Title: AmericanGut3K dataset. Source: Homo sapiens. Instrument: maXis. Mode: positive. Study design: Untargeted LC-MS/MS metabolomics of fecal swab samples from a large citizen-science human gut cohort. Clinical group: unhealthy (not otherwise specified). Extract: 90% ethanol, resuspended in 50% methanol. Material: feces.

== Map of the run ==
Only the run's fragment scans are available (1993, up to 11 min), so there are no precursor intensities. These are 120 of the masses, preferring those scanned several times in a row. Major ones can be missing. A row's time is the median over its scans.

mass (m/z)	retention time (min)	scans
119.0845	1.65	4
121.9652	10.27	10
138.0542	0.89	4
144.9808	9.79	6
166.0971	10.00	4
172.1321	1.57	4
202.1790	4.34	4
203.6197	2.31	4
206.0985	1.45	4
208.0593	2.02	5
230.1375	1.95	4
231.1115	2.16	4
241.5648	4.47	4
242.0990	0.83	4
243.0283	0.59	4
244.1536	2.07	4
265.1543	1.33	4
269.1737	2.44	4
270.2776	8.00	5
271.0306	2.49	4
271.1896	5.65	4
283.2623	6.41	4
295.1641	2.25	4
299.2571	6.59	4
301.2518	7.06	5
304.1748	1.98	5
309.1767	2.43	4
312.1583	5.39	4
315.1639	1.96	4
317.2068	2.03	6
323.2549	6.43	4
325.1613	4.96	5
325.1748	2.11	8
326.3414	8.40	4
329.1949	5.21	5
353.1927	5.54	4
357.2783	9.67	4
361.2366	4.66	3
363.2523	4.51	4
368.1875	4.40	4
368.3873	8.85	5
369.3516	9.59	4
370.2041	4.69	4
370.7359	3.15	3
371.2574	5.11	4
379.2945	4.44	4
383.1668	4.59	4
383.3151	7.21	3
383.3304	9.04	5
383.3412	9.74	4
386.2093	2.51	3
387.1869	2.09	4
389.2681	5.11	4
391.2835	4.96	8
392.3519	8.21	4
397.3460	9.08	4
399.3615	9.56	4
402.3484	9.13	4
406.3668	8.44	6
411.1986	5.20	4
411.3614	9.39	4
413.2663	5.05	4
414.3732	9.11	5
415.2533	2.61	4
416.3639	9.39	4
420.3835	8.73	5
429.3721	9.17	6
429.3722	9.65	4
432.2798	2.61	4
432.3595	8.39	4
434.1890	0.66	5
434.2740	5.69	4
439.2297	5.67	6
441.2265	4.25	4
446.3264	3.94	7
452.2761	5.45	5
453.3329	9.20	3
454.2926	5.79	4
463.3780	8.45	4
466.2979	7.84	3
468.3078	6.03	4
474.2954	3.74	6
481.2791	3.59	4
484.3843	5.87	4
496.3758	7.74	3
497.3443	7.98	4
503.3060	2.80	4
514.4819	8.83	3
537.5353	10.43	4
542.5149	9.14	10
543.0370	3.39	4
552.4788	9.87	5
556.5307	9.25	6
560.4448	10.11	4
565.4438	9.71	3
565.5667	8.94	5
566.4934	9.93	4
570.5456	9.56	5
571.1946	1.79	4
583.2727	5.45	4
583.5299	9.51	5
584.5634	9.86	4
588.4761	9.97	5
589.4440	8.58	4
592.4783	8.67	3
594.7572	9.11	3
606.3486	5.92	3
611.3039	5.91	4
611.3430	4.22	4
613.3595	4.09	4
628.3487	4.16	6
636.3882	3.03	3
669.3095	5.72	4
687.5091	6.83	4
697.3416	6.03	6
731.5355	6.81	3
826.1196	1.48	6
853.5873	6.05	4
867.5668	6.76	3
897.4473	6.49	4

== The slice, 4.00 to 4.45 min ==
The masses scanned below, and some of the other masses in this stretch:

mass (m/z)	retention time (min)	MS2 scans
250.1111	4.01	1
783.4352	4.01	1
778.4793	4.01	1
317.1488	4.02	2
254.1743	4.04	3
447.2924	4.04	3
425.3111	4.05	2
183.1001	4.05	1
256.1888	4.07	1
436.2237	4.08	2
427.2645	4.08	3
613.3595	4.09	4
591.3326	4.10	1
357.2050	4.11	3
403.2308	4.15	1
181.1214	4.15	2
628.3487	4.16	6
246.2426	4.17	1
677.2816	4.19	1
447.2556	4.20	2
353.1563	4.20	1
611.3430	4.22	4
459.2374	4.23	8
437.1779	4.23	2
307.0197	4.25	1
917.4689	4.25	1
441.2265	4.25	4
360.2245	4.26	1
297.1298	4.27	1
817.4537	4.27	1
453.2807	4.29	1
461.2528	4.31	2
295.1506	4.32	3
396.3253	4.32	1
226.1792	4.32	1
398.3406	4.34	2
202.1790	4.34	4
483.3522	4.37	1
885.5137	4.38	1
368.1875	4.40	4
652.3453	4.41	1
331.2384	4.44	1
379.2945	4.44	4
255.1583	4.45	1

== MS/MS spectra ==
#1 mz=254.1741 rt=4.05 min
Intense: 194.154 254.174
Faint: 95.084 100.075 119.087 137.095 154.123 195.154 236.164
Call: The ion is C14H24NO3+. Estimated probability 0.97.
Peak assignments:
254.174 = C14H24NO3+ precursor
194.154 = C12H20NO+ (C2H4O2 lost)
154.123 = C9H16NO+ (C5H8O2 lost)
137.095 = C9H13O+ (C5H11NO2 lost)
100.075 = C5H10NO+ (C9H14O2 lost)
95.084 = C7H11+ (C7H13NO3 lost)

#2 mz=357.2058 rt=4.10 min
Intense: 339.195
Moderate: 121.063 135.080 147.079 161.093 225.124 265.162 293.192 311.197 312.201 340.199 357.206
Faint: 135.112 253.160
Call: Likely formula C22H28O4 ([M+H]+, ion C22H29O4+). Estimated probability 0.97. Likely class: Steroids and steroid derivatives.
Ranked candidates for C22H28O4 [M+H]+:
CC(C(=O)O)C1CCC2C3CCC4=CC(=O)C=CC4(C)C3C(=O)CC12C (8%)
CC1CC2C3CCC4=CC(=O)C=CC4(C)C3CCC2(C)C1C(=O)C(=O)O (5%)
CC(C(=O)O)C1CCC2C3CCC4=CC(=O)C=CC4(C)C3CC(=O)C12C (in silico) (5%)
CC1CC2C3CCC4=CC(=O)C=CC4(C)C34OC4CC2(C)C1C(=O)CO (4%)
not listed (78%)
Peak assignments:
357.206 = C22H29O4+ precursor
339.195 = C22H27O3+ (H2O lost)
311.197 = C21H27O2+ (CH2O2 lost)
147.079 = C10H11O+
135.080 = C9H11O+
121.063 = C8H9O+

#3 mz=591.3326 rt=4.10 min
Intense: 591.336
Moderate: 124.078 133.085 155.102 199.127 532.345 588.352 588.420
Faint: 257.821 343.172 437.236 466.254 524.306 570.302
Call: Ion formula probably C29H51O12+. A better scan would help confirm this.

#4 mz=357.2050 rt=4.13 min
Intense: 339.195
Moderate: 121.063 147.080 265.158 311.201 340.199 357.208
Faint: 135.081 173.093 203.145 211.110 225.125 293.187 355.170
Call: The ion is C22H29O4+. Estimated probability 1.00. Likely class: Steroids and steroid derivatives.
Peak assignments:
357.208 = C22H29O4+ precursor
339.195 = C22H27O3+ (H2O lost)
311.201 = C21H27O2+ (CH2O2 lost)
293.187 = C21H25O+ (CH2O2 + H2O lost)
265.158 = C19H21O+ (C3H8O3 lost)
225.125 = C16H17O+ (C6H12O3 lost)
211.110 = C15H15O+ (C7H14O3 lost)
147.080 = C10H11O+
121.063 = C8H9O+

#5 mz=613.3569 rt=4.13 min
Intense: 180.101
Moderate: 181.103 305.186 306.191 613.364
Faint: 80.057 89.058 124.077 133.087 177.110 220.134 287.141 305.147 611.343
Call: Ion formula probably C33H49N4O7+. Estimated probability 0.70.
Peak assignments:
305.147 = C16H21N2O4+
287.141 = C21H19O+
180.101 = C10H14NO2+

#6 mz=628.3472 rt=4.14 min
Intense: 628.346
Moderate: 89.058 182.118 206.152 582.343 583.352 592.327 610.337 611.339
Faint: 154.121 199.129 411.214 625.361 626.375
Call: Mass differences fit H2O to 610.337. By mass alone: 89.058 C4H9O2+. Possible markers: 89.058 (polyethylene glycol unit).

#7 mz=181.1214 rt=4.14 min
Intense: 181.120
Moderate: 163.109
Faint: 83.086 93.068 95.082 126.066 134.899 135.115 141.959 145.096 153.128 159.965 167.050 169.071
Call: The ion is C11H17O2+. A better scan would help confirm this.

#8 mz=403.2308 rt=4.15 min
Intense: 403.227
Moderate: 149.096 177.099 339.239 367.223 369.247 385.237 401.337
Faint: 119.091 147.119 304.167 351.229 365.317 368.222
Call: Ion formula probably C24H35O3S+. A better scan would help confirm this.

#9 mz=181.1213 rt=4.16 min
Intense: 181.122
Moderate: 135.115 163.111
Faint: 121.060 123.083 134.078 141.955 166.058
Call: Likely formula C11H16O2 ([M+H]+, ion C11H17O2+). Estimated probability 0.95.
Ranked candidates for C11H16O2 [M+H]+:
Dihydroactinidiolide, CC1(C)CCCC2(C)OC(=O)C=C12 (37%)
4,4,7a-trimethyl-5,7-dihydro-2H-1-benzofuran-6-one, CC1(C)CC(=O)CC2(C)OCC=C12 (5%)
CC(C)=C1CC(C=O)C(C)C=C1O (4%)
not listed (54%)
Peak assignments:
181.122 = C11H17O2+ precursor
163.111 = C11H15O+ (H2O lost)
135.115 = C10H15+ (CH2O2 lost)

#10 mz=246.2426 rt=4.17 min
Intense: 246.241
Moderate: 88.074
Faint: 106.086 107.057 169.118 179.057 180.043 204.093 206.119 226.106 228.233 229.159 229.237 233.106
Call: The ion is C14H32NO2+.

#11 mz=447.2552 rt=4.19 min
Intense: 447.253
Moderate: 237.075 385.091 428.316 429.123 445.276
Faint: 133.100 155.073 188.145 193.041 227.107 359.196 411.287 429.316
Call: Ion formula probably C20H40NaO9+. This ion alone may not settle the call.

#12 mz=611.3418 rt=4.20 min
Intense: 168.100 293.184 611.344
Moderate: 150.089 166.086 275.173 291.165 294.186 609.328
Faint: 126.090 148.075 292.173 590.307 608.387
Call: Likely formula C33H46N4O7 ([M+H]+, ion C33H47N4O7+). Estimated probability 0.79.
Peak assignments:
611.344 = C33H47N4O7+ precursor
293.184 = C16H25N2O3+
292.173 = C13H26NO6+
291.165 = C11H23N4O5+
275.173 = C16H23N2O2+
166.086 = C9H12NO2+
148.075 = C9H10NO+
126.090 = C7H12NO+

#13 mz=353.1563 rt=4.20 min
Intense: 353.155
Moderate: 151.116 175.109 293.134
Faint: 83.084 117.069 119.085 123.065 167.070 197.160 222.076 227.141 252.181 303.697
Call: Ion formula probably C16H26NaO7+.

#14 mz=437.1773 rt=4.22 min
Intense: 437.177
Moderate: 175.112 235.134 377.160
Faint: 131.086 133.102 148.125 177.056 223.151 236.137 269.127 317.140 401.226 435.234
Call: Ion formula probably C20H30NaO9+.

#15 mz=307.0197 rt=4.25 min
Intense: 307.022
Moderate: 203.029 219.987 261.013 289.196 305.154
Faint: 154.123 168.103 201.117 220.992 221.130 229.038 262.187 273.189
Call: Candidate ion formulas, none certain: C13H11N2O3S2+, score 0.49; C12H7N2O8+, score 0.19. Mass differences fit CH2O2 to 261.013.

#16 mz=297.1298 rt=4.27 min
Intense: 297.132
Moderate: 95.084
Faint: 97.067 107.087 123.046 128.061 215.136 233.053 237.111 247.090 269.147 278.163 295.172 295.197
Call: By mass alone: 95.084 C7H11+.

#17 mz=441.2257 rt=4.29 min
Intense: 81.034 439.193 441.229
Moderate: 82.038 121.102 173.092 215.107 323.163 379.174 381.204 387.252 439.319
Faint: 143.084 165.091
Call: Mass differences fit C2H4O2 to 381.204. By mass alone: 165.091 C10H13O2+, 143.084 C11H11+, 81.034 C5H5O+.

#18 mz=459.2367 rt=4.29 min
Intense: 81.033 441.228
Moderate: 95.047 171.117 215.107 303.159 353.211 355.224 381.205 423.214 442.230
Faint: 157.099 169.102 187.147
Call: Likely formula C26H34O7 ([M+H]+, ion C26H35O7+). Estimated probability 0.83.
Peak assignments:
423.214 = C26H31O5+ (2 H2O lost)
381.205 = C24H29O4+ (C2H6O3 lost)
355.224 = C23H31O3+ (C3H4O4 lost)
353.211 = C23H29O3+ (C3H6O4 lost)
303.159 = C18H23O4+ (C8H12O3 lost)
215.107 = C14H15O2+
187.147 = C14H19+
171.117 = C13H15+
81.033 = C5H5O+

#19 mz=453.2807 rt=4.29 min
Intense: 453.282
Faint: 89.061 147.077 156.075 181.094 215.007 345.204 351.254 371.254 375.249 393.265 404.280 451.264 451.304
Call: Ion formula probably C23H42NaO7+. This ion alone may not settle the call.

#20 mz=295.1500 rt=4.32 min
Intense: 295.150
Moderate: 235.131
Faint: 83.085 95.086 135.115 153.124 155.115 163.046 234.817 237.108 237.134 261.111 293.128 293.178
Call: Ion formula probably C14H24NaO5+. A better scan would help confirm this. Estimated probability 0.85.
Ranked candidates for C14H24O5 [M+Na]+:
CC(=O)OC1CC(C(C)(C)O)C(OC(C)=O)CC1C (12%)
CC(=O)OC1CC(C(C)C)CC(OC(C)=O)C1CO (in silico) (3%)
not listed (85%)
Peak assignments:
295.150 = C14H24NaO5+ precursor
237.108 = C11H18NaO4+ (C3H6O lost)
235.131 = C14H19O3+
153.124 = C8H18NaO+ (C6H6O4 lost)
135.115 = C10H15+ (C4H9NaO5 lost)
95.086 = C7H11+
83.085 = C6H11+

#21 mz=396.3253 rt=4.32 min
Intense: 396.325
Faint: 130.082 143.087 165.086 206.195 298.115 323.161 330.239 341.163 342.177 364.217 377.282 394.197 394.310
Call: Ion formula probably C27H42NO+.

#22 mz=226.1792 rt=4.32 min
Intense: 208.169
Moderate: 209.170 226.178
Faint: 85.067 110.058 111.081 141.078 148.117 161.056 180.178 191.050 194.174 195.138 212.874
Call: The ion is C13H24NO2+. A better scan would help confirm this. Estimated probability 0.91.
Peak assignments:
226.178 = C13H24NO2+ precursor
208.169 = C13H22NO+ (H2O lost)

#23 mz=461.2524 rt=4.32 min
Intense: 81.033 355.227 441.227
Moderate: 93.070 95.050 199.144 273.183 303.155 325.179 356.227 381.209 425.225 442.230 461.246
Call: Ion formula probably C26H37O7+.

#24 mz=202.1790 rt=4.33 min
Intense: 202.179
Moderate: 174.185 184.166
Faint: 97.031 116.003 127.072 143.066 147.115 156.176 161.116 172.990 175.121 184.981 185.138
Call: Likely formula C11H23NO2 ([M+H]+, ion C11H24NO2+).

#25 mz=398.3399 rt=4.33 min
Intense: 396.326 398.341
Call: Ion formula probably C27H44NO+.

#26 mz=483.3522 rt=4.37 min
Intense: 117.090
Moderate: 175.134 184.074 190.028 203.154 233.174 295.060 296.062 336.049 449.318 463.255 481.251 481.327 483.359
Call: The ion is C24H51O9+. A better scan would help confirm this. Much of the strong signal is not assigned to this ion.

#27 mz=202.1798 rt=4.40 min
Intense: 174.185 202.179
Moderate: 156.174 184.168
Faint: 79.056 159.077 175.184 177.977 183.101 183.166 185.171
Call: Likely formula C11H23NO2 ([M+H]+, ion C11H24NO2+). Estimated probability 0.94.
Ranked candidates for C11H23NO2 [M+H]+:
CCCCCCCCN(C=O)CCO (in silico) (18%)
not listed (82%)
Peak assignments:
202.179 = C11H24NO2+ precursor
184.168 = C11H22NO+ (H2O lost)
174.185 = C10H24NO+ (CO lost)
156.174 = C10H22N+ (CH2O2 lost)

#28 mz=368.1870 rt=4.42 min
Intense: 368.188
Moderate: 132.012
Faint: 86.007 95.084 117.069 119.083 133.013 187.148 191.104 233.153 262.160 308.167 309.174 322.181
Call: Ion formula probably C19H30NO4S+. Estimated probability 0.58.
Ranked candidates for C19H29NO4S [M+H]+:
COC(=O)C(CC1CCCCC1)NS(=O)(=O)c1ccc(C(C)C)cc1 (8%)
methyl 1-(4-hexylphenyl)sulfonylpiperidine-4-carboxylate, CCCCCCc1ccc(S(=O)(=O)N2CCC(C(=O)OC)CC2)cc1 (3%)
not listed (89%)
Peak assignments:
368.188 = C19H30NO4S+ precursor
322.181 = C18H28NO2S+ (CH2O2 lost)
309.174 = C17H27NO2S+•
308.167 = C17H26NO2S+ (C2H4O2 lost)
262.160 = C16H24NS+ (C3H6O4 lost)
233.153 = C15H21O2+ (C4H9NO2S lost)
191.104 = C12H15O2+ (C7H15NO2S lost)
187.148 = C14H19+ (C5H11NO4S lost)
117.069 = C9H9+
95.084 = C7H11+

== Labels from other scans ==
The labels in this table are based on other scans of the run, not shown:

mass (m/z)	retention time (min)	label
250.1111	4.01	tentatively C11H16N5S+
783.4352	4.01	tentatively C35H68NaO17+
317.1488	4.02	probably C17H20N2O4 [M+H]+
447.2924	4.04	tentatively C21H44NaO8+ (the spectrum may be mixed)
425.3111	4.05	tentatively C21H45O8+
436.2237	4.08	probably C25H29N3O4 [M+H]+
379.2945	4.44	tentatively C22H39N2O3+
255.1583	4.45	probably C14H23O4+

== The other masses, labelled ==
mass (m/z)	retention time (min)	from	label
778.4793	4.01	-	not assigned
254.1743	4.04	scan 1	C14H24NO3+
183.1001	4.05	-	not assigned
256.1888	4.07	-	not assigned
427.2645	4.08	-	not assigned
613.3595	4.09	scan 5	tentatively C33H49N4O7+
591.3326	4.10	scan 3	tentatively C29H51O12+
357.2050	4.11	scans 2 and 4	probably C22H28O4 [M+H]+
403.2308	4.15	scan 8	tentatively C24H35O3S+
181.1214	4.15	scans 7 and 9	probably C11H16O2 [M+H]+
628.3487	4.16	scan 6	not assigned
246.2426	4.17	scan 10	probably C14H32NO2+
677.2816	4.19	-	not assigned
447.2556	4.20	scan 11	tentatively C20H40NaO9+
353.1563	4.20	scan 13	tentatively C16H26NaO7+
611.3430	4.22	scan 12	probably C33H46N4O7 [M+H]+
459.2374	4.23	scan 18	probably C26H34O7 [M+H]+
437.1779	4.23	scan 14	tentatively C20H30NaO9+
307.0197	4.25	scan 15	not assigned
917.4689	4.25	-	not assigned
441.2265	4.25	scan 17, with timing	probably [M+H-H2O]+ of the molecule that gives 459.2374 (C26H34O7)
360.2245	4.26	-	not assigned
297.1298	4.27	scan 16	not assigned
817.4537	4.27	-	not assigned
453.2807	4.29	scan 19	tentatively C23H42NaO7+
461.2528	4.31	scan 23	tentatively C26H37O7+
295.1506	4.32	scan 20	tentatively C14H24NaO5+
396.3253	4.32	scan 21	tentatively C27H42NO+
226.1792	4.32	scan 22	probably C13H24NO2+
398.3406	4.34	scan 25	tentatively C27H44NO+
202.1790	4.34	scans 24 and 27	probably C11H23NO2 [M+H]+
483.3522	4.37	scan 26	probably C24H51O9+ (the spectrum may be mixed)
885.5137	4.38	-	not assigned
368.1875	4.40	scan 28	tentatively C19H30NO4S+
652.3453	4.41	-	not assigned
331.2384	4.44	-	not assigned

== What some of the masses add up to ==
- At 4.23 min, 2 masses probably come from one molecule, C26H34O7: 459.2374 [M+H]+ and 441.2265 [M+H-H2O]+.